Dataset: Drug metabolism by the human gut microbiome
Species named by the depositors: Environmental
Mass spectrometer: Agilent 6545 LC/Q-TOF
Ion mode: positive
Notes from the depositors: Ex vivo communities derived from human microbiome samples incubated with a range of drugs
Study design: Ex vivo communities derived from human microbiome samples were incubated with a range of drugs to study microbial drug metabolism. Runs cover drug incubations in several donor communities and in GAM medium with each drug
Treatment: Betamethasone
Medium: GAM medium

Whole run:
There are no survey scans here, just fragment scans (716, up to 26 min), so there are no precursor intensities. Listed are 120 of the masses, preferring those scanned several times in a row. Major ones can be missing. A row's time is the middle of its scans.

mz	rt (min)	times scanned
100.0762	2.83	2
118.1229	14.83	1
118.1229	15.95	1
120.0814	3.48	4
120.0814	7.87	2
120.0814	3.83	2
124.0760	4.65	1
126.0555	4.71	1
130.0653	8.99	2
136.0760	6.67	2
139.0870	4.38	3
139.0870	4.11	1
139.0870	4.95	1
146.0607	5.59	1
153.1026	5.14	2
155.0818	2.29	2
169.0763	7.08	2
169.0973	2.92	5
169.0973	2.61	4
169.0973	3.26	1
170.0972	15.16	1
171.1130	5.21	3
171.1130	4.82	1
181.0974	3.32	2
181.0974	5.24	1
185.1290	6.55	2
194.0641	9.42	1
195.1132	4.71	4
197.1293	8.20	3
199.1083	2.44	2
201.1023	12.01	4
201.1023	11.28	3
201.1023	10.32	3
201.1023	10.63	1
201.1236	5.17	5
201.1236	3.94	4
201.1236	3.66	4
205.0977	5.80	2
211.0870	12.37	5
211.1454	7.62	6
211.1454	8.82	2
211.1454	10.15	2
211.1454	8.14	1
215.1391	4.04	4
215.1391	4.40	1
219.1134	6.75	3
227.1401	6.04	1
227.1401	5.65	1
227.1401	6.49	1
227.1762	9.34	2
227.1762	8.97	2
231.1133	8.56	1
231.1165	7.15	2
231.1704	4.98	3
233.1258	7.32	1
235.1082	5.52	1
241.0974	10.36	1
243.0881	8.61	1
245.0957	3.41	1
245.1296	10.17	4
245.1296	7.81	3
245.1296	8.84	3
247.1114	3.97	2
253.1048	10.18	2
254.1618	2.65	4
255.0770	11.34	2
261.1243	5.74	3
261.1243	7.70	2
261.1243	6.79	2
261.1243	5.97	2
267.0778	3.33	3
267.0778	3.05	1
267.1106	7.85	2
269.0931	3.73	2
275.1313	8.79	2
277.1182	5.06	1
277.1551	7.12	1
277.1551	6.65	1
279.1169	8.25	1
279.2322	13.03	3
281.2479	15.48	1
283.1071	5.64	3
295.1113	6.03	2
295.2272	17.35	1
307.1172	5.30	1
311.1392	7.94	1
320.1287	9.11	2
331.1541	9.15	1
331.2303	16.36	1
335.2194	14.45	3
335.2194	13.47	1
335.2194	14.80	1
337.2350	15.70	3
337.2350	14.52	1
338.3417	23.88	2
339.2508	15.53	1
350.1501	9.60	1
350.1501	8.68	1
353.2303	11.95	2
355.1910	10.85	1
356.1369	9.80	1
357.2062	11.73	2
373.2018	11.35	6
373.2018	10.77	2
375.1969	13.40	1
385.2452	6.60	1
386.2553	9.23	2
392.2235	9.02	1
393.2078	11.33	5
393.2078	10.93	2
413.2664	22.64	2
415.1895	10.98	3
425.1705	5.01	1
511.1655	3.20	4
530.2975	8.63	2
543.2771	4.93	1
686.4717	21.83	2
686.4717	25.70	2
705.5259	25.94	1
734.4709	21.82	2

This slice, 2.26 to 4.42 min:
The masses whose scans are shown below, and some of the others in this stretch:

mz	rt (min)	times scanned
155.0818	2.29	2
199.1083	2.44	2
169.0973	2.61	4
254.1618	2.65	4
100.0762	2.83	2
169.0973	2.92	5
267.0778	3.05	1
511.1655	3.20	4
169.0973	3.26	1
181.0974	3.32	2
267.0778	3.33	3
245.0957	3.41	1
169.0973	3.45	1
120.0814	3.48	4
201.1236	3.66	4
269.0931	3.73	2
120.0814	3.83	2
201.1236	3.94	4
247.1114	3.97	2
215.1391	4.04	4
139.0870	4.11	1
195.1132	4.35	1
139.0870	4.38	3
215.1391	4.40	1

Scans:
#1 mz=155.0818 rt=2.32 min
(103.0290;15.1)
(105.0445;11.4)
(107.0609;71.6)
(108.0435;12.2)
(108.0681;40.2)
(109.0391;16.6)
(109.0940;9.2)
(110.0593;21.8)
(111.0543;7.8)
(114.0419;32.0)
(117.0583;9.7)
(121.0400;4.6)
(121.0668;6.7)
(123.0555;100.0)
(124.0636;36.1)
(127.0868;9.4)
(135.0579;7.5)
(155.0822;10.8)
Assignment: Tentatively 5-(methoxymethyl)-2-methyl-1-oxidopyrazin-1-ium, COCc1c[n+]([O-])c(C)cn1 (C7H10N2O2, [M+H]+).
Annotated peaks:
  105.0445: C6H5N2+
  107.0609: C6H7N2+
  108.0435: C6H6NO+
  108.0681: C6H8N2+•
  109.0391: C5H5N2O+
  110.0593: C6H8NO+
  111.0543: C5H7N2O+
  121.0400: C6H5N2O+
  123.0555: C6H7N2O+
  124.0636: C6H8N2O+•
  127.0868: C6H11N2O+
  155.0822: C7H11N2O2+ precursor
Structure candidates for C7H10N2O2 [M+H]+, most likely first:
  53% 5-(methoxymethyl)-2-methyl-1-oxidopyrazin-1-ium, COCc1c[n+]([O-])c(C)cn1
  47% other

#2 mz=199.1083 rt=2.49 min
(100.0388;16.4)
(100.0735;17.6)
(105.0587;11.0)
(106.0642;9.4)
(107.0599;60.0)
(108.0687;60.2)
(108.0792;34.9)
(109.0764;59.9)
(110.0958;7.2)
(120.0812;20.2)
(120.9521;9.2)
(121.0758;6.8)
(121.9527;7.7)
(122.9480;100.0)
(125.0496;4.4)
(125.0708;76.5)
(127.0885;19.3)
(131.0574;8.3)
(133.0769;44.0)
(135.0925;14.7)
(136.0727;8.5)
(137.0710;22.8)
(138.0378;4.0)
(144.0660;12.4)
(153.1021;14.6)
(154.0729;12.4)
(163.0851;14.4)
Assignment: Best ion formula, uncertain: C9H15N2O3+.
Annotated peaks:
  100.0388: C4H6NO2+
  106.0642: C7H8N+
  107.0599: C6H7N2+
  108.0687: C6H8N2+•
  109.0764: C6H9N2+
  110.0958: C7H12N+
  120.0812: C8H10N+
  121.0758: C7H9N2+
  125.0708: C6H9N2O+
  133.0769: C8H9N2+
  135.0925: C8H11N2+
  137.0710: C7H9N2O+
  144.0660: C6H10NO3+
  153.1021: C8H13N2O+
  154.0729: C7H10N2O2+•
Structure candidates for C9H14N2O3 [M+H]+, most likely first:
  12% 2-Methyl-3-(2',3',4'-trihydroxybutyl)pyrazine, Cc1nccnc1CC(O)C(O)CO
  4% 3-(2,4-diaminophenoxy)propane-1,2-diol, Nc1ccc(OCC(O)CO)c(N)c1
  84% other

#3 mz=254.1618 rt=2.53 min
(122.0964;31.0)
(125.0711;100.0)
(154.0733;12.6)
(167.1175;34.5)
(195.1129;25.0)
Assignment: Low-mass fragments fit 125.0711 C6H9N2O+, 122.0964 C8H12N+. Formula candidates: C11H20N5O2+ 0.17.

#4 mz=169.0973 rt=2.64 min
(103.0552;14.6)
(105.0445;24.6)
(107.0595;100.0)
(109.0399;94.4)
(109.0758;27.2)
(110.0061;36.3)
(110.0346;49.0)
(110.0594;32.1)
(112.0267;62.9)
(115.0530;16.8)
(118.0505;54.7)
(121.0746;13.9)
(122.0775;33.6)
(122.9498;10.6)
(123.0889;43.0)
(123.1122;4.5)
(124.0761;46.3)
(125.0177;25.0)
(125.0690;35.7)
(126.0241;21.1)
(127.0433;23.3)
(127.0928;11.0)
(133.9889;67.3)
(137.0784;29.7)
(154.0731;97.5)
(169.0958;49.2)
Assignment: Likely formula C8H12N2O2 ([M+H]+, ion C8H13N2O2+).

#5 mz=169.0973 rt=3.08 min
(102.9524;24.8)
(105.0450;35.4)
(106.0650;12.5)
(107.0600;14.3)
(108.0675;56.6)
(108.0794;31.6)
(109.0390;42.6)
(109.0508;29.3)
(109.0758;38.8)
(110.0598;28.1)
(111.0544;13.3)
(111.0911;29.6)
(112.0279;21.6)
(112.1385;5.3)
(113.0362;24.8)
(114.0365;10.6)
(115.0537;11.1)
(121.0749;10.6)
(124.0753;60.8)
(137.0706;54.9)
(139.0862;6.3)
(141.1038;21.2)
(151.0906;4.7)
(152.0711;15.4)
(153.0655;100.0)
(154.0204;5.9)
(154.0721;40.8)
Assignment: Likely formula C8H12N2O2 ([M+H]+, ion C8H13N2O2+).
Annotated peaks:
  105.0450: C6H5N2+
  106.0650: C7H8N+
  107.0600: C6H7N2+
  108.0675: C6H8N2+•
  109.0390: C5H5N2O+
  109.0758: C6H9N2+
  110.0598: C6H8NO+
  111.0544: C5H7N2O+
  111.0911: C6H11N2+
  124.0753: C7H10NO+
  137.0706: C7H9N2O+
  139.0862: C7H11N2O+
  152.0711: C8H10NO2+
  153.0655: C7H9N2O2+
Structure candidates for C8H12N2O2 [M+H]+, most likely first:
  12% 4,5-dimethoxybenzene-1,2-diamine, COc1cc(N)c(N)cc1OC
  6% COc1cc(N)c(C)c(O)c1N (in silico)
  82% other

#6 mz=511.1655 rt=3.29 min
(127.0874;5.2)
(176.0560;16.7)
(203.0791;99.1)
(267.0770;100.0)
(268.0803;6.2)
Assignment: Best ion formula, uncertain: C20H32N4NaO6S2+. Likely class: Carboxylic acids and derivatives.
Annotated peaks:
  127.0874: C6H11N2O+
  203.0791: C9H12N2NaO2+

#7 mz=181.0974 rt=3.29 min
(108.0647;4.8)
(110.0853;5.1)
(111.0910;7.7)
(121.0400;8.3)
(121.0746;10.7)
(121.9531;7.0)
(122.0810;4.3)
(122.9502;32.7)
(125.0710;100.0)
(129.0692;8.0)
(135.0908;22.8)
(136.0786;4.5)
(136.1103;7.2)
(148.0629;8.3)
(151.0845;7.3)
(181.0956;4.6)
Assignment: Ion formula C9H13N2O2+; adduct and structure open.
Annotated peaks:
  111.0910: C6H11N2+
  121.0400: C6H5N2O+
  125.0710: C6H9N2O+
  135.0908: C8H11N2+
  181.0956: C9H13N2O2+ precursor

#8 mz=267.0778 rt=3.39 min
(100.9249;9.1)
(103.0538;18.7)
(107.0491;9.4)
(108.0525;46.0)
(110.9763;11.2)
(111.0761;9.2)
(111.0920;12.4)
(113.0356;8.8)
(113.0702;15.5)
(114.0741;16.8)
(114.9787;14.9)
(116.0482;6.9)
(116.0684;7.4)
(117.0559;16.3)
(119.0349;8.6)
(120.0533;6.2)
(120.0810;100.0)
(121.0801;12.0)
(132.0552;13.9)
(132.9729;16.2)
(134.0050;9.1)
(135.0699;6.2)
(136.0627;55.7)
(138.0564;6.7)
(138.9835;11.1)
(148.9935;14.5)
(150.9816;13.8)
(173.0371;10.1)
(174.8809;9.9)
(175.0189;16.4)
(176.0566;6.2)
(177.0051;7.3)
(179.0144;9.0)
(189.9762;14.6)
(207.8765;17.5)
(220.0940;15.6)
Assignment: Likely formula C10H16N2O3S ([M+Na]+, ion C10H16N2NaO3S+). This ion alone may not settle the call.
Annotated peaks:
  103.0538: C8H7+
  107.0491: C7H7O+
  111.0920: C6H11N2+
  113.0702: C5H9N2O+
  120.0810: C8H10N+
  121.0801: C4H13N2S+
  134.0050: C7H4NS+
  136.0627: C7H8N2O+•
  150.9816: C5H4NaO2S+
  173.0371: C6H9N2O2S+
  175.0189: C8H8NaOS+
  179.0144: C7H8NaO2S+
  220.0940: C10H15NNaO3+

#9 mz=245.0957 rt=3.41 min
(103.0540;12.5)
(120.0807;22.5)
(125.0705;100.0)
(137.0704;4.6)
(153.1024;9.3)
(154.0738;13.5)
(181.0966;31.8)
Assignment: Likely formula C10H16N2O3S ([M+H]+, ion C10H17N2O3S+).
Annotated peaks:
  103.0540: C8H7+
  120.0807: C8H10N+
  125.0705: C6H9N2O+
  137.0704: C7H9N2O+
  153.1024: C8H13N2O+
  154.0738: C7H10N2O2+•
  181.0966: C9H13N2O2+
Structure candidates for C10H16N2O3S [M+H]+, most likely first:
  27% Cyclo(L-Pro-OMet), C[S+]([O-])CCC1NC(=O)C2CCCN2C1=O
  73% other

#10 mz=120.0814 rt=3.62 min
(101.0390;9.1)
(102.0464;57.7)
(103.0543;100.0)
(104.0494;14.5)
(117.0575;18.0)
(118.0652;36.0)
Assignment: Ion formula C8H10N+; adduct and structure open.
Annotated peaks:
  102.0464: C8H6+•
  103.0543: C8H7+

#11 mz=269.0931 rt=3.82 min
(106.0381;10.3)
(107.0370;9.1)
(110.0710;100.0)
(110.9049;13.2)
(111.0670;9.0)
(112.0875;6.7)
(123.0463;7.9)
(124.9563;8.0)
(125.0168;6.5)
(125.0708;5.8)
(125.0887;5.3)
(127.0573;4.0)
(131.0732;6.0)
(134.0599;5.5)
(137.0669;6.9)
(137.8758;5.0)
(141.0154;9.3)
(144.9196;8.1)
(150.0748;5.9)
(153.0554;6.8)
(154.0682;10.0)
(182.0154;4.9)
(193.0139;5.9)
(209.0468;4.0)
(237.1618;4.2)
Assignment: Likely formula C10H18N2O3S ([M+Na]+, ion C10H18N2NaO3S+). Likely class: Carboxylic acids and derivatives. This ion alone may not settle the call.
Annotated peaks:
  125.0168: C5H5N2S+
  125.0708: C6H9N2O+
  127.0573: C7H11S+
  134.0599: C8H8NO+
  153.0554: C8H9O3+
  154.0682: C8H12NS+

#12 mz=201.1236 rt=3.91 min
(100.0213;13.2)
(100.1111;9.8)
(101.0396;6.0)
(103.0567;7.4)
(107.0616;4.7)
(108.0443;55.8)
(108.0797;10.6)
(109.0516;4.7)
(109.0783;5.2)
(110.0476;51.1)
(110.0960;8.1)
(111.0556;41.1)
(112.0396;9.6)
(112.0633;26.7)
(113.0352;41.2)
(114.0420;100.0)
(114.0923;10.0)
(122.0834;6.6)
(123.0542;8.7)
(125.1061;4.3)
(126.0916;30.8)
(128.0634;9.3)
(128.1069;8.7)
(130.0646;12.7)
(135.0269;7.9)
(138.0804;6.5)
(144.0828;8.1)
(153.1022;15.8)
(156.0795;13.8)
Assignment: Best ion formula, uncertain: C9H17N2O3+.
Annotated peaks:
  108.0443: C6H6NO+
  110.0476: C5H6N2O+•
  110.0960: C7H12N+
  111.0556: C5H7N2O+
  112.0396: C5H6NO2+
  113.0352: C4H5N2O2+
  114.0923: C6H12NO+
  126.0916: C7H12NO+
  128.1069: C7H14NO+
  130.0646: C9H8N+
  153.1022: C8H13N2O+

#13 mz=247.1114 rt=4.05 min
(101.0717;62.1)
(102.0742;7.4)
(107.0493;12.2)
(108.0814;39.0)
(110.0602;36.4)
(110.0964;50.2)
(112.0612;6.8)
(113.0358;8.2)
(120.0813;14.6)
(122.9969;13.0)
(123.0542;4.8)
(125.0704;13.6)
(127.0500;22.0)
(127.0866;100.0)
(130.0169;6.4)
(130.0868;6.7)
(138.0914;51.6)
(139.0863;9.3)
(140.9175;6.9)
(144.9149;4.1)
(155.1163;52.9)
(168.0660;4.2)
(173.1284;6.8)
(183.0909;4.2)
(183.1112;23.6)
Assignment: Likely formula C10H18N2O3S ([M+H]+, ion C10H19N2O3S+). Likely class: Carboxylic acids and derivatives.
Annotated peaks:
  101.0717: C4H9N2O+
  107.0493: C7H7O+
  108.0814: C7H10N+
  110.0602: C6H8NO+
  110.0964: C7H12N+
  120.0813: C8H10N+
  125.0704: C6H9N2O+
  127.0500: C5H7N2O2+
  127.0866: C6H11N2O+
  130.0868: C6H12NO2+
  138.0914: C8H12NO+
  139.0863: C7H11N2O+
  168.0660: C8H10NO3+
  173.1284: C8H17N2O2+

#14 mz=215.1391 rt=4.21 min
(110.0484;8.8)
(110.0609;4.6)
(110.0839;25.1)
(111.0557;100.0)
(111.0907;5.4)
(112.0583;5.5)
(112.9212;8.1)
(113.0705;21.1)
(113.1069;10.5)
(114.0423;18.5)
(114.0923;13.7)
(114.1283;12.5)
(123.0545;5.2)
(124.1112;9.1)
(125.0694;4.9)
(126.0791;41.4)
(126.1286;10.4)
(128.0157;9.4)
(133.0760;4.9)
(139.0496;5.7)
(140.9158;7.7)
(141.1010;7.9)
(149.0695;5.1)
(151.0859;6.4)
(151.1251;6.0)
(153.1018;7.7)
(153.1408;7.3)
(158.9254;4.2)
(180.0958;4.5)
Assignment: Likely formula C10H18N2O3 ([M+H]+, ion C10H19N2O3+).
Annotated peaks:
  110.0609: C6H8NO+
  111.0557: C5H7N2O+
  113.0705: C5H9N2O+
  113.1069: C6H13N2+
  114.0923: C6H12NO+
  114.1283: C7H16N+
  124.1112: C8H14N+
  126.1286: C8H16N+
  133.0760: C8H9N2+
  151.0859: C8H11N2O+
  153.1018: C8H13N2O+

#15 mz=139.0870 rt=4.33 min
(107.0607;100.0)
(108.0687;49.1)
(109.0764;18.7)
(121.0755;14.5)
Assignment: Ion formula C7H11N2O+; adduct and structure open.
Annotated peaks:
  107.0607: C6H7N2+
  108.0687: C6H8N2+•
  109.0764: C6H9N2+
  121.0755: C7H9N2+

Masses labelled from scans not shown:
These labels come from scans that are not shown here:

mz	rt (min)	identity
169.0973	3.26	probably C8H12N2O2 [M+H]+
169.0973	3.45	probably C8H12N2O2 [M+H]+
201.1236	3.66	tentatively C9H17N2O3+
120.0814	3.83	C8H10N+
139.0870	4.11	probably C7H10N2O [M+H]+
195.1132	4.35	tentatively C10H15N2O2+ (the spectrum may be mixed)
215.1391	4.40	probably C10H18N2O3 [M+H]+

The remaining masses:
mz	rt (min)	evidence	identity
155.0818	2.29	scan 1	tentatively 5-(methoxymethyl)-2-methyl-1-oxidopyrazin-1-ium, C7H10N2O2 [M+H]+
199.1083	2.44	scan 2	tentatively C9H15N2O3+
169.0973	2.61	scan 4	probably C8H12N2O2 [M+H]+
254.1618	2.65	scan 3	unlabelled
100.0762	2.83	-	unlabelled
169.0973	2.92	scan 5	probably C8H12N2O2 [M+H]+
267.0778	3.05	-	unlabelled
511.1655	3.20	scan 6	tentatively C20H32N4NaO6S2+
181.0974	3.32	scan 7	C9H13N2O2+
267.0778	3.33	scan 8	probably C10H16N2O3S [M+Na]+
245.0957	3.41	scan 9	probably C10H16N2O3S [M+H]+
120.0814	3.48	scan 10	C8H10N+
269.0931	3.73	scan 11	probably C10H18N2O3S [M+Na]+
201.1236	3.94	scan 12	tentatively C9H17N2O3+
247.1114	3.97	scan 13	probably C10H18N2O3S [M+H]+
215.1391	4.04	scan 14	probably C10H18N2O3 [M+H]+
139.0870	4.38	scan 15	C7H11N2O+